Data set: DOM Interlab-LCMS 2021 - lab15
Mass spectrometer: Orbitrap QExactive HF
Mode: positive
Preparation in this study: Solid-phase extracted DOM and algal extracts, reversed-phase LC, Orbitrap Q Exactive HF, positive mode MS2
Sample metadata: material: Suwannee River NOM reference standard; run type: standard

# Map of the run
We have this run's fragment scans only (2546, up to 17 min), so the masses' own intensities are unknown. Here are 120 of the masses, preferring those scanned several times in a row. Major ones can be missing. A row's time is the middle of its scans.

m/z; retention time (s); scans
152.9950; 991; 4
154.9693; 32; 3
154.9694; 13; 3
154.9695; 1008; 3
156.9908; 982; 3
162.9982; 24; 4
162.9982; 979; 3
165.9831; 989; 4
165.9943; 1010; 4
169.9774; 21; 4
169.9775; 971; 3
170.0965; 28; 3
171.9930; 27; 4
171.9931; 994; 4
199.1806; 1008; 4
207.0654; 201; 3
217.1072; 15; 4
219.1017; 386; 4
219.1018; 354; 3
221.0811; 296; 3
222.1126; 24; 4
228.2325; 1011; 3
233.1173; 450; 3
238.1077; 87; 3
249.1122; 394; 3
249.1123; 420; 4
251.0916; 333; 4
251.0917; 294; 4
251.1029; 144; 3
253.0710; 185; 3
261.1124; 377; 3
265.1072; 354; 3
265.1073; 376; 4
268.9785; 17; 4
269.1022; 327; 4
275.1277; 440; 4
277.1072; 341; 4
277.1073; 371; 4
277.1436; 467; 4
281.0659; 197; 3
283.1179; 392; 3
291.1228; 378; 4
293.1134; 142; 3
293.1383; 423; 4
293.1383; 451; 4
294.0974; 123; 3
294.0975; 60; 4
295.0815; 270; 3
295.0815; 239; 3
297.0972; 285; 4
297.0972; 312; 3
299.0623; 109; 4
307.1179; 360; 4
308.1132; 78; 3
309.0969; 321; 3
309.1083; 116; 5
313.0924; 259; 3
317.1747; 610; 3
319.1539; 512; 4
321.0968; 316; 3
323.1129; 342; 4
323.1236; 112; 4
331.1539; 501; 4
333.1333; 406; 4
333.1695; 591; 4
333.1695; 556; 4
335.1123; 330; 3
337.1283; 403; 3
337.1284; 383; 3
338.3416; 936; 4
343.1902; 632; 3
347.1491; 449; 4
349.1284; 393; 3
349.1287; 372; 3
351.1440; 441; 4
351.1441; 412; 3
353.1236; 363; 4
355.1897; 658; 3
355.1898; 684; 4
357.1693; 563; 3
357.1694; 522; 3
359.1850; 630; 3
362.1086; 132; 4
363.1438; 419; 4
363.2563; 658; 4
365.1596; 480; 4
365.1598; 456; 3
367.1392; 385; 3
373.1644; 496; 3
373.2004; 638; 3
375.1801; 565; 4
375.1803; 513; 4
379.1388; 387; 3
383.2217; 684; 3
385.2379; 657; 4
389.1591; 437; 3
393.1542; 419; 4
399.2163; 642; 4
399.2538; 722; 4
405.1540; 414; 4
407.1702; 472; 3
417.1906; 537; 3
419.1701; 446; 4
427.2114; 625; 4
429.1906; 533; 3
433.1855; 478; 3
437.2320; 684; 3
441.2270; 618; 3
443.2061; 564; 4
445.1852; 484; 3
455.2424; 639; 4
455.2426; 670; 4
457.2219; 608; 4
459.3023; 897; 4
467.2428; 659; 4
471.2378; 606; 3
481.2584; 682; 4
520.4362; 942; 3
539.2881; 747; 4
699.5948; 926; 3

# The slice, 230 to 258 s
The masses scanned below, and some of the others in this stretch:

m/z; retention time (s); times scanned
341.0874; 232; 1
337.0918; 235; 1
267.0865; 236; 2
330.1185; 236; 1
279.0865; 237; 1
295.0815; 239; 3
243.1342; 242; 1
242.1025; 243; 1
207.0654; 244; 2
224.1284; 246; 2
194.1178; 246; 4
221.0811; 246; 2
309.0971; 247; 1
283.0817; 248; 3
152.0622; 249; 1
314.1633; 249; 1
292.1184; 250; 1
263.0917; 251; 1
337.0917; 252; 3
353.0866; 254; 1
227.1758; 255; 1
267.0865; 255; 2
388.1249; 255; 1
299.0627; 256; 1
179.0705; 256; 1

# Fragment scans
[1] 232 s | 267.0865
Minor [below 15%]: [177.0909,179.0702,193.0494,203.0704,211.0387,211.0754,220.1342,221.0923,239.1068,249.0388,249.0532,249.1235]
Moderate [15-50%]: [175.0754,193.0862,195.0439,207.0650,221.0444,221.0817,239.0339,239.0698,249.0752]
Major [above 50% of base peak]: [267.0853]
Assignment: Neutral losses: CH2O2 to 221.0817, CH2O2 + H2O to 203.0704, C2H2O3 to 193.0862.

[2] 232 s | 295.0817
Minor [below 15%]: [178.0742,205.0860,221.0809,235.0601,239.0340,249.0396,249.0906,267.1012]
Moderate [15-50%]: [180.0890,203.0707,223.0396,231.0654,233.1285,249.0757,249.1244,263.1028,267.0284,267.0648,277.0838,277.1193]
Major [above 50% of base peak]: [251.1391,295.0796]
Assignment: Best ion formula, uncertain: C14H15O7+.

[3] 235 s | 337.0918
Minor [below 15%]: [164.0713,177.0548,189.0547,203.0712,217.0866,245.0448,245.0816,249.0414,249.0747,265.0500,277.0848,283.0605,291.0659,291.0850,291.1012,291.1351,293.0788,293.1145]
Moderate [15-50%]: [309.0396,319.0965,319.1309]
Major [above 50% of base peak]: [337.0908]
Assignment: Best ion formula, uncertain: C16H17O8+.

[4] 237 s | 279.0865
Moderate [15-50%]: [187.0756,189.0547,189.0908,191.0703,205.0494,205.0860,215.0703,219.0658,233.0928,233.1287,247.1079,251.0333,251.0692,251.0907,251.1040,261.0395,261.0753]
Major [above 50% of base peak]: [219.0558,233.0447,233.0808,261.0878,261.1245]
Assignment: Neutral losses: C2H6O to 233.0447, C2H4O2 to 219.0658, CH2O2 + H2O to 215.0703, C2H2O3 to 205.0860.

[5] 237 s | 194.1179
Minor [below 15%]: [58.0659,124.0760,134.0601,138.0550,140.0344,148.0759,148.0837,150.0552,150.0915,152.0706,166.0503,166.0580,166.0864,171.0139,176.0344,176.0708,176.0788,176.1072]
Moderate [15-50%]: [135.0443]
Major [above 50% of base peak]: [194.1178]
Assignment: Likely formula C11H15NO2 ([M+H]+, ion C11H16NO2+).
Peak assignments: 194.1178 = precursor; 176.1072 = C11H14NO+ (loss of H2O); 166.0864 = C9H12NO2+ (loss of C2H4); 152.0706 = C8H10NO2+ (loss of C3H6); 148.0759 = C9H10NO+ (loss of C2H6O); 135.0443 = C8H7O2+ (loss of C3H9N); 58.0659 = C3H8N+ (loss of C8H8O2)

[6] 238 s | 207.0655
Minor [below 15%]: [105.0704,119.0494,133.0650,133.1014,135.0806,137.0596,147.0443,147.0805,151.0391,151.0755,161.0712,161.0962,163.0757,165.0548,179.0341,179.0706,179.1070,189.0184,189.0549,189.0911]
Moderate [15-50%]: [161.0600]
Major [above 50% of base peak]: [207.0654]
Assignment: Composition C11H11O4+; not identified further.
Peak assignments: 207.0654 = precursor; 189.0549 = C11H9O3+ (loss of H2O); 179.0706 = C10H11O3+ (loss of CO); 179.0341 = C9H7O4+ (loss of C2H4); 165.0548 = C9H9O3+ (loss of C2H2O); 163.0757 = C10H11O2+ (loss of CO2); 161.0600 = C10H9O2+ (loss of CH2O2); 151.0755 = C9H11O2+ (loss of C2O2); 151.0391 = C8H7O3+ (loss of C3H4O); 147.0443 = C9H7O2+ (loss of C2H4O2); 137.0596 = C8H9O2+ (loss of C3H2O2); 135.0806 = C9H11O+ (loss of C2O3); 133.0650 = C9H9O+ (loss of C2H2O3); 119.0494 = C8H7O+ (loss of C3H4O3); 105.0704 = C8H9+ (loss of C3H2O4)

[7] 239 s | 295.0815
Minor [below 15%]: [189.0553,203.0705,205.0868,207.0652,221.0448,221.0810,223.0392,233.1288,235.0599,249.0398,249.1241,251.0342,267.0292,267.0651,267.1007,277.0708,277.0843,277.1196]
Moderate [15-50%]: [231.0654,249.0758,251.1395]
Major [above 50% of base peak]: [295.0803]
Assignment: Neutral losses: C2H6O to 249.0398, CH2O2 + H2O to 231.0654, C2H2O3 to 221.0810.

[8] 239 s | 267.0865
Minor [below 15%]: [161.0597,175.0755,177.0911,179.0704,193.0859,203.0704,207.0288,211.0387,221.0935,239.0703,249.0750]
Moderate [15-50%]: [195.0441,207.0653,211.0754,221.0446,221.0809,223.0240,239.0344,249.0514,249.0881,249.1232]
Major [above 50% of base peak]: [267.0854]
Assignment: Neutral losses: CH2O2 to 221.0809, C2H6O to 221.0446, C2H4O2 to 207.0653, CH2O2 + H2O to 203.0704.

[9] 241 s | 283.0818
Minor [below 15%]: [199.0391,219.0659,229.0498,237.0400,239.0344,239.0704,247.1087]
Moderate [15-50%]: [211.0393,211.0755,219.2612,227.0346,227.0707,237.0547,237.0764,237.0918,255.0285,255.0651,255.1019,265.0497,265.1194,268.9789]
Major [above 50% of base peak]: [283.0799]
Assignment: Neutral losses: CH2O2 to 237.0764, C2H6O to 237.0400, CH2O2 + H2O to 219.0659.

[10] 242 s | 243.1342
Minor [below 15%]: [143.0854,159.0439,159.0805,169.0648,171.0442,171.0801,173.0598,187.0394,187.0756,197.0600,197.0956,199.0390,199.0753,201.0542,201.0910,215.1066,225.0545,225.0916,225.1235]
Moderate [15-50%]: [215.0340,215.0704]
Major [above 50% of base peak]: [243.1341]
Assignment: Best ion formula, uncertain: C11H19N2O4+. Another ion of the same compound would help confirm this.

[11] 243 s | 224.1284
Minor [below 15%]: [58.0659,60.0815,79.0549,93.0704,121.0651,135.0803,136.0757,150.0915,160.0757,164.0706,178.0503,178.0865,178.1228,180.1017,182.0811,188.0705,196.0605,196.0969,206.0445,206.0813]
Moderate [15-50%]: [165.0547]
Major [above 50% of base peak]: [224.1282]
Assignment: Composition C12H18NO3+; not identified further.
Peak assignments: 224.1282 = precursor; 196.0969 = C10H14NO3+ (loss of C2H4); 182.0811 = C9H12NO3+ (loss of C3H6); 178.1228 = C11H16NO+ (loss of CH2O2); 178.0865 = C10H12NO2+ (loss of C2H6O); 165.0547 = C9H9O3+ (loss of C3H9N); 164.0706 = C9H10NO2+ (loss of C3H8O); 160.0757 = C10H10NO+; 150.0915 = C9H12NO+ (loss of C3H6O2); 136.0757 = C8H10NO+ (loss of C4H8O2); 121.0651 = C8H9O+ (loss of C4H9NO2); 93.0704 = C7H9+ (loss of C5H9NO3); 79.0549 = C6H7+ (loss of C6H11NO3); 60.0815 = C3H10N+ (loss of C9H8O3); 58.0659 = C3H8N+ (loss of C9H10O3)

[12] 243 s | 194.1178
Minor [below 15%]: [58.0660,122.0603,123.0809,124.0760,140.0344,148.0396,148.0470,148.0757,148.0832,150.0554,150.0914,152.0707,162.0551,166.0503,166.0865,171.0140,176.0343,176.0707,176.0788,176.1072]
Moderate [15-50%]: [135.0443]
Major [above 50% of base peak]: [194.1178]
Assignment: Likely formula C11H15NO2 ([M+H]+, ion C11H16NO2+).
Peak assignments: 194.1178 = precursor; 166.0865 = C9H12NO2+ (loss of C2H4); 148.0757 = C9H10NO+ (loss of C2H6O); 135.0443 = C8H7O2+ (loss of C3H9N); 58.0660 = C3H8N+ (loss of C8H8O2)

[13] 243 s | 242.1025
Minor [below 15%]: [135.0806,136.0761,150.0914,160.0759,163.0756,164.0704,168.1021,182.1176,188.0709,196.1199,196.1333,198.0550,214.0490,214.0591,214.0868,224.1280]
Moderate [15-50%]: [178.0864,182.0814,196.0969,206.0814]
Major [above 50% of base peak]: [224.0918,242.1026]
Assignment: Likely formula C11H15NO5 ([M+H]+, ion C11H16NO5+).
Peak assignments: 242.1026 = precursor; 224.0918 = C11H14NO4+ (loss of H2O); 206.0814 = C11H12NO3+ (loss of 2 H2O); 196.0969 = C10H14NO3+ (loss of CH2O2); 188.0709 = C11H10NO2+ (loss of 3 H2O); 182.0814 = C9H12NO3+ (loss of C2H4O2); 178.0864 = C10H12NO2+ (loss of CH2O2 + H2O); 168.1021 = C9H14NO2+ (loss of C2H2O3); 164.0704 = C9H10NO2+ (loss of C2H6O3); 163.0756 = C10H11O2+ (loss of CH5NO3); 160.0759 = C10H10NO+; 150.0914 = C9H12NO+ (loss of C2H4O4); 136.0761 = C8H10NO+ (loss of C3H6O4); 135.0806 = C9H11O+ (loss of C2H5NO4)

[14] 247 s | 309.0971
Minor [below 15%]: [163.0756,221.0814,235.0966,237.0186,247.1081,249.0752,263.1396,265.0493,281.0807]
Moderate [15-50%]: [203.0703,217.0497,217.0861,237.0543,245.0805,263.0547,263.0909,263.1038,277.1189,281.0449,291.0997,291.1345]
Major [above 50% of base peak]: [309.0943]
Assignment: Best ion formula, uncertain: C15H17O7+.

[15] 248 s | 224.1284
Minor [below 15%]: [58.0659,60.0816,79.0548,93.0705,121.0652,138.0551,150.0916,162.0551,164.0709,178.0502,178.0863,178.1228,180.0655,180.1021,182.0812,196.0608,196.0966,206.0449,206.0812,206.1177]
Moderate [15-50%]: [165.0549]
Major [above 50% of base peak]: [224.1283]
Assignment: Composition C12H18NO3+; not identified further.
Peak assignments: 224.1283 = precursor; 206.1177 = C12H16NO2+ (loss of H2O); 182.0812 = C9H12NO3+ (loss of C3H6); 180.0655 = C9H10NO3+ (loss of C3H8); 178.0863 = C10H12NO2+ (loss of C2H6O); 165.0549 = C9H9O3+ (loss of C3H9N); 164.0709 = C9H10NO2+ (loss of C3H8O); 162.0551 = C9H8NO2+; 121.0652 = C8H9O+ (loss of C4H9NO2); 93.0705 = C7H9+ (loss of C5H9NO3); 79.0548 = C6H7+ (loss of C6H11NO3); 60.0816 = C3H10N+ (loss of C9H8O3); 58.0659 = C3H8N+ (loss of C9H10O3)

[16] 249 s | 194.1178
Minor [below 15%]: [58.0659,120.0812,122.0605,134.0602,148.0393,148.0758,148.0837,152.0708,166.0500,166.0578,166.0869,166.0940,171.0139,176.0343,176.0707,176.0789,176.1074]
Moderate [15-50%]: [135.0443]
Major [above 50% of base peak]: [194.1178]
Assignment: Tentatively (4-carboxyphenyl)methyl-trimethylazanium, C[N+](C)(C)Cc1ccc(C(=O)O)cc1 or a related isomer (C11H16NO2, [M]+).
Peak assignments: 194.1178 = precursor; 166.0869 = C9H12NO2+ (loss of C2H4); 152.0708 = C8H10NO2+ (loss of C3H6); 148.0758 = C9H10NO+ (loss of C2H6O); 135.0443 = C8H7O2+ (loss of C3H9N); 58.0659 = C3H8N+ (loss of C8H8O2)
Possible structures for C11H16NO2 [M]+ (probability): (4-carboxyphenyl)methyl-trimethylazanium, C[N+](C)(C)Cc1ccc(C(=O)O)cc1 0.33; (3-carboxyphenyl)methyl-trimethylazanium, C[N+](C)(C)Cc1cccc(C(=O)O)c1 0.06; none of these 0.61

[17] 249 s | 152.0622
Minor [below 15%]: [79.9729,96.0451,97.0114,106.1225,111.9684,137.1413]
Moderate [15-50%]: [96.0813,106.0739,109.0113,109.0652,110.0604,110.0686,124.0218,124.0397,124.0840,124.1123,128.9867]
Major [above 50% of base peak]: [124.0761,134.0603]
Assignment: Not annotated.

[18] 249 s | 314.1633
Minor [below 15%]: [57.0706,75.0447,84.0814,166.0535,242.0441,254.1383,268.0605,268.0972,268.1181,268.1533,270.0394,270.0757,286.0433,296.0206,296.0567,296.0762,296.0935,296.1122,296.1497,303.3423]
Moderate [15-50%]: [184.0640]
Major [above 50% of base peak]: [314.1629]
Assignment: Low-mass fragments fit 84.0814 C5H10N+, 75.0447 C3H7O2+.

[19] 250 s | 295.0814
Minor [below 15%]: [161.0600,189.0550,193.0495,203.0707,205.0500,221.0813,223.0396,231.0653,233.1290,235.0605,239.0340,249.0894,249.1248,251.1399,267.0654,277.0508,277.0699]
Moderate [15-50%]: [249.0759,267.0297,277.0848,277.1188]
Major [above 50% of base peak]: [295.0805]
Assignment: Neutral losses: CH2O2 to 249.0759, C2H4O2 to 235.0605, CH2O2 + H2O to 231.0653, C2H2O3 to 221.0813.

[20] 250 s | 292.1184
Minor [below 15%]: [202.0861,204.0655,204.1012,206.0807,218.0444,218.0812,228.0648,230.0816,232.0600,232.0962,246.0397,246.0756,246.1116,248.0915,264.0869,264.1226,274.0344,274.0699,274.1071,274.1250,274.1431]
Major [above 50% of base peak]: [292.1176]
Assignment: Best ion formula, uncertain: C15H18NO5+.

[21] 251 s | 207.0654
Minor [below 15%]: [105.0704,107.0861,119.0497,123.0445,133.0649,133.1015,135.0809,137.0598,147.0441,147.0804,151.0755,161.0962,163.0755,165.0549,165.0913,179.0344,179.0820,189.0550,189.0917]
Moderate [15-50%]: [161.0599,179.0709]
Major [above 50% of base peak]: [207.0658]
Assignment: Composition C11H11O4+; not identified further.
Peak assignments: 207.0658 = precursor; 189.0550 = C11H9O3+ (loss of H2O); 179.0709 = C10H11O3+ (loss of CO); 179.0344 = C9H7O4+ (loss of C2H4); 165.0549 = C9H9O3+ (loss of C2H2O); 163.0755 = C10H11O2+ (loss of CO2); 161.0599 = C10H9O2+ (loss of CH2O2); 151.0755 = C9H11O2+ (loss of C2O2); 147.0441 = C9H7O2+ (loss of C2H4O2); 137.0598 = C8H9O2+ (loss of C3H2O2); 135.0809 = C9H11O+ (loss of C2O3); 133.0649 = C9H9O+ (loss of C2H2O3); 123.0445 = C7H7O2+ (loss of C4H4O2); 119.0497 = C8H7O+ (loss of C3H4O3); 107.0861 = C8H11+ (loss of C3O4); 105.0704 = C8H9+ (loss of C3H2O4)

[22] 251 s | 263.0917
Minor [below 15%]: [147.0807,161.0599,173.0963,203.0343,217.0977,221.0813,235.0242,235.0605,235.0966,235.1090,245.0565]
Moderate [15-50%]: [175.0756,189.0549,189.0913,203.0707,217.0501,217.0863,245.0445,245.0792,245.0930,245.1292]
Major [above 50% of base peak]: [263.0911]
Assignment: Composition C14H15O5+; not identified further.
Peak assignments: 263.0911 = precursor; 235.0966 = C13H15O4+ (loss of CO); 235.0605 = C12H11O5+ (loss of C2H4); 221.0813 = C12H13O4+ (loss of C2H2O); 217.0863 = C13H13O3+ (loss of CH2O2); 217.0501 = C12H9O4+ (loss of C2H6O); 203.0707 = C12H11O3+ (loss of C2H4O2); 203.0343 = C11H7O4+ (loss of C3H8O); 189.0913 = C12H13O2+ (loss of C2H2O3); 189.0549 = C11H9O3+ (loss of C3H6O2); 175.0756 = C11H11O2+ (loss of C3H4O3); 173.0963 = C12H13O+ (loss of C2H2O4); 161.0599 = C10H9O2+ (loss of C4H6O3); 147.0807 = C10H11O+ (loss of C4H4O4)

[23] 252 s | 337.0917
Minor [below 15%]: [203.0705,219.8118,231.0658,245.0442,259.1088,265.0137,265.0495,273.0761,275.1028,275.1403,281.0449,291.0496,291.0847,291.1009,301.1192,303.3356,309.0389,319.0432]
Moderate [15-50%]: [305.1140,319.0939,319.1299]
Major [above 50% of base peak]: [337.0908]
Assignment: Neutral losses: CH2O2 + H2O to 273.0761.

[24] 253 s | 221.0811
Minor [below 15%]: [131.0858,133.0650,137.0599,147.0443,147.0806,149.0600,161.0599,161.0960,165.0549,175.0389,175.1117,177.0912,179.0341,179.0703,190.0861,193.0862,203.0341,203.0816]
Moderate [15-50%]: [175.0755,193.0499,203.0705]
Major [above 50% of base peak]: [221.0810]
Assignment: Composition C12H13O4+; not identified further.
Peak assignments: 221.0810 = precursor; 203.0705 = C12H11O3+ (loss of H2O); 193.0862 = C11H13O3+ (loss of CO); 193.0499 = C10H9O4+ (loss of C2H4); 179.0703 = C10H11O3+ (loss of C2H2O); 179.0341 = C9H7O4+ (loss of C3H6); 177.0912 = C11H13O2+ (loss of CO2); 175.0755 = C11H11O2+ (loss of CH2O2); 175.0389 = C10H7O3+ (loss of C2H6O); 165.0549 = C9H9O3+ (loss of C3H4O); 161.0599 = C10H9O2+ (loss of C2H4O2); 149.0600 = C9H9O2+ (loss of C3H4O2); 147.0806 = C10H11O+ (loss of C2H2O3); 147.0443 = C9H7O2+ (loss of C3H6O2); 137.0599 = C8H9O2+ (loss of C4H4O2); 133.0650 = C9H9O+ (loss of C3H4O3); 131.0858 = C10H11+ (loss of C2H2O4)

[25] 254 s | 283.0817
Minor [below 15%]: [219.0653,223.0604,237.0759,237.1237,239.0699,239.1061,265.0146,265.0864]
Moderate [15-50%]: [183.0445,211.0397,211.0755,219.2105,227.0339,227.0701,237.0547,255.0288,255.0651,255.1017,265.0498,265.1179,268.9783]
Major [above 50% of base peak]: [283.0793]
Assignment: Neutral losses: C2H4O2 to 223.0604.

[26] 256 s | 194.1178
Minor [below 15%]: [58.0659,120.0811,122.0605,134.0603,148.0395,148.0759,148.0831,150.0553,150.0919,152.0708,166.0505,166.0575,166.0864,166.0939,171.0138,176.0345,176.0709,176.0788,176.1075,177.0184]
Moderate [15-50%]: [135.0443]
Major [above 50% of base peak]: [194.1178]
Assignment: Likely formula C11H15NO2 ([M+H]+, ion C11H16NO2+).
Peak assignments: 194.1178 = precursor; 176.1075 = C11H14NO+ (loss of H2O); 166.0864 = C9H12NO2+ (loss of C2H4); 152.0708 = C8H10NO2+ (loss of C3H6); 150.0553 = C8H8NO2+ (loss of C3H8); 148.0759 = C9H10NO+ (loss of C2H6O); 135.0443 = C8H7O2+ (loss of C3H9N); 58.0659 = C3H8N+ (loss of C8H8O2)

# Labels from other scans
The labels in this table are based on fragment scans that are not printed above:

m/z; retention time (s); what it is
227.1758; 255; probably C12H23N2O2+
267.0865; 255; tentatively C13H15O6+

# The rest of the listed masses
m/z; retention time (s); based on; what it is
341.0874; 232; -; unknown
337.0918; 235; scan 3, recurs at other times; tentatively C16H17O8+ (perhaps background, or a peak's tail)
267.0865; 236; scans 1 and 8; unknown
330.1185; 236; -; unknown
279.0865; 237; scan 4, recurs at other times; unknown (perhaps background, or a peak's tail)
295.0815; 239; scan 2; tentatively C14H15O7+
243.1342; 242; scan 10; tentatively C11H19N2O4+
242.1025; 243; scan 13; probably C11H15NO5 [M+H]+
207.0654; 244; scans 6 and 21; C11H11O4+
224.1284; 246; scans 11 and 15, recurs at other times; C12H18NO3+ (perhaps background, or a peak's tail)
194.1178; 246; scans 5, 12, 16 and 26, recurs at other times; tentatively (4-carboxyphenyl)methyl-trimethylazanium or an isomer, C11H16NO2 [M]+, usually a lab contaminant (perhaps background, or a peak's tail)
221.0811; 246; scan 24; C12H13O4+
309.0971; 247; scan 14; tentatively C15H17O7+
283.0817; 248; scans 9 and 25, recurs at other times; unknown (perhaps background, or a peak's tail)
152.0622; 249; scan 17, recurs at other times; unknown (perhaps background, or a peak's tail)
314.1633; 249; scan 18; unknown
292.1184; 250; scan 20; tentatively C15H18NO5+
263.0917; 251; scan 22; C14H15O5+
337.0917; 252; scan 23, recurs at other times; unknown (perhaps background, or a peak's tail)
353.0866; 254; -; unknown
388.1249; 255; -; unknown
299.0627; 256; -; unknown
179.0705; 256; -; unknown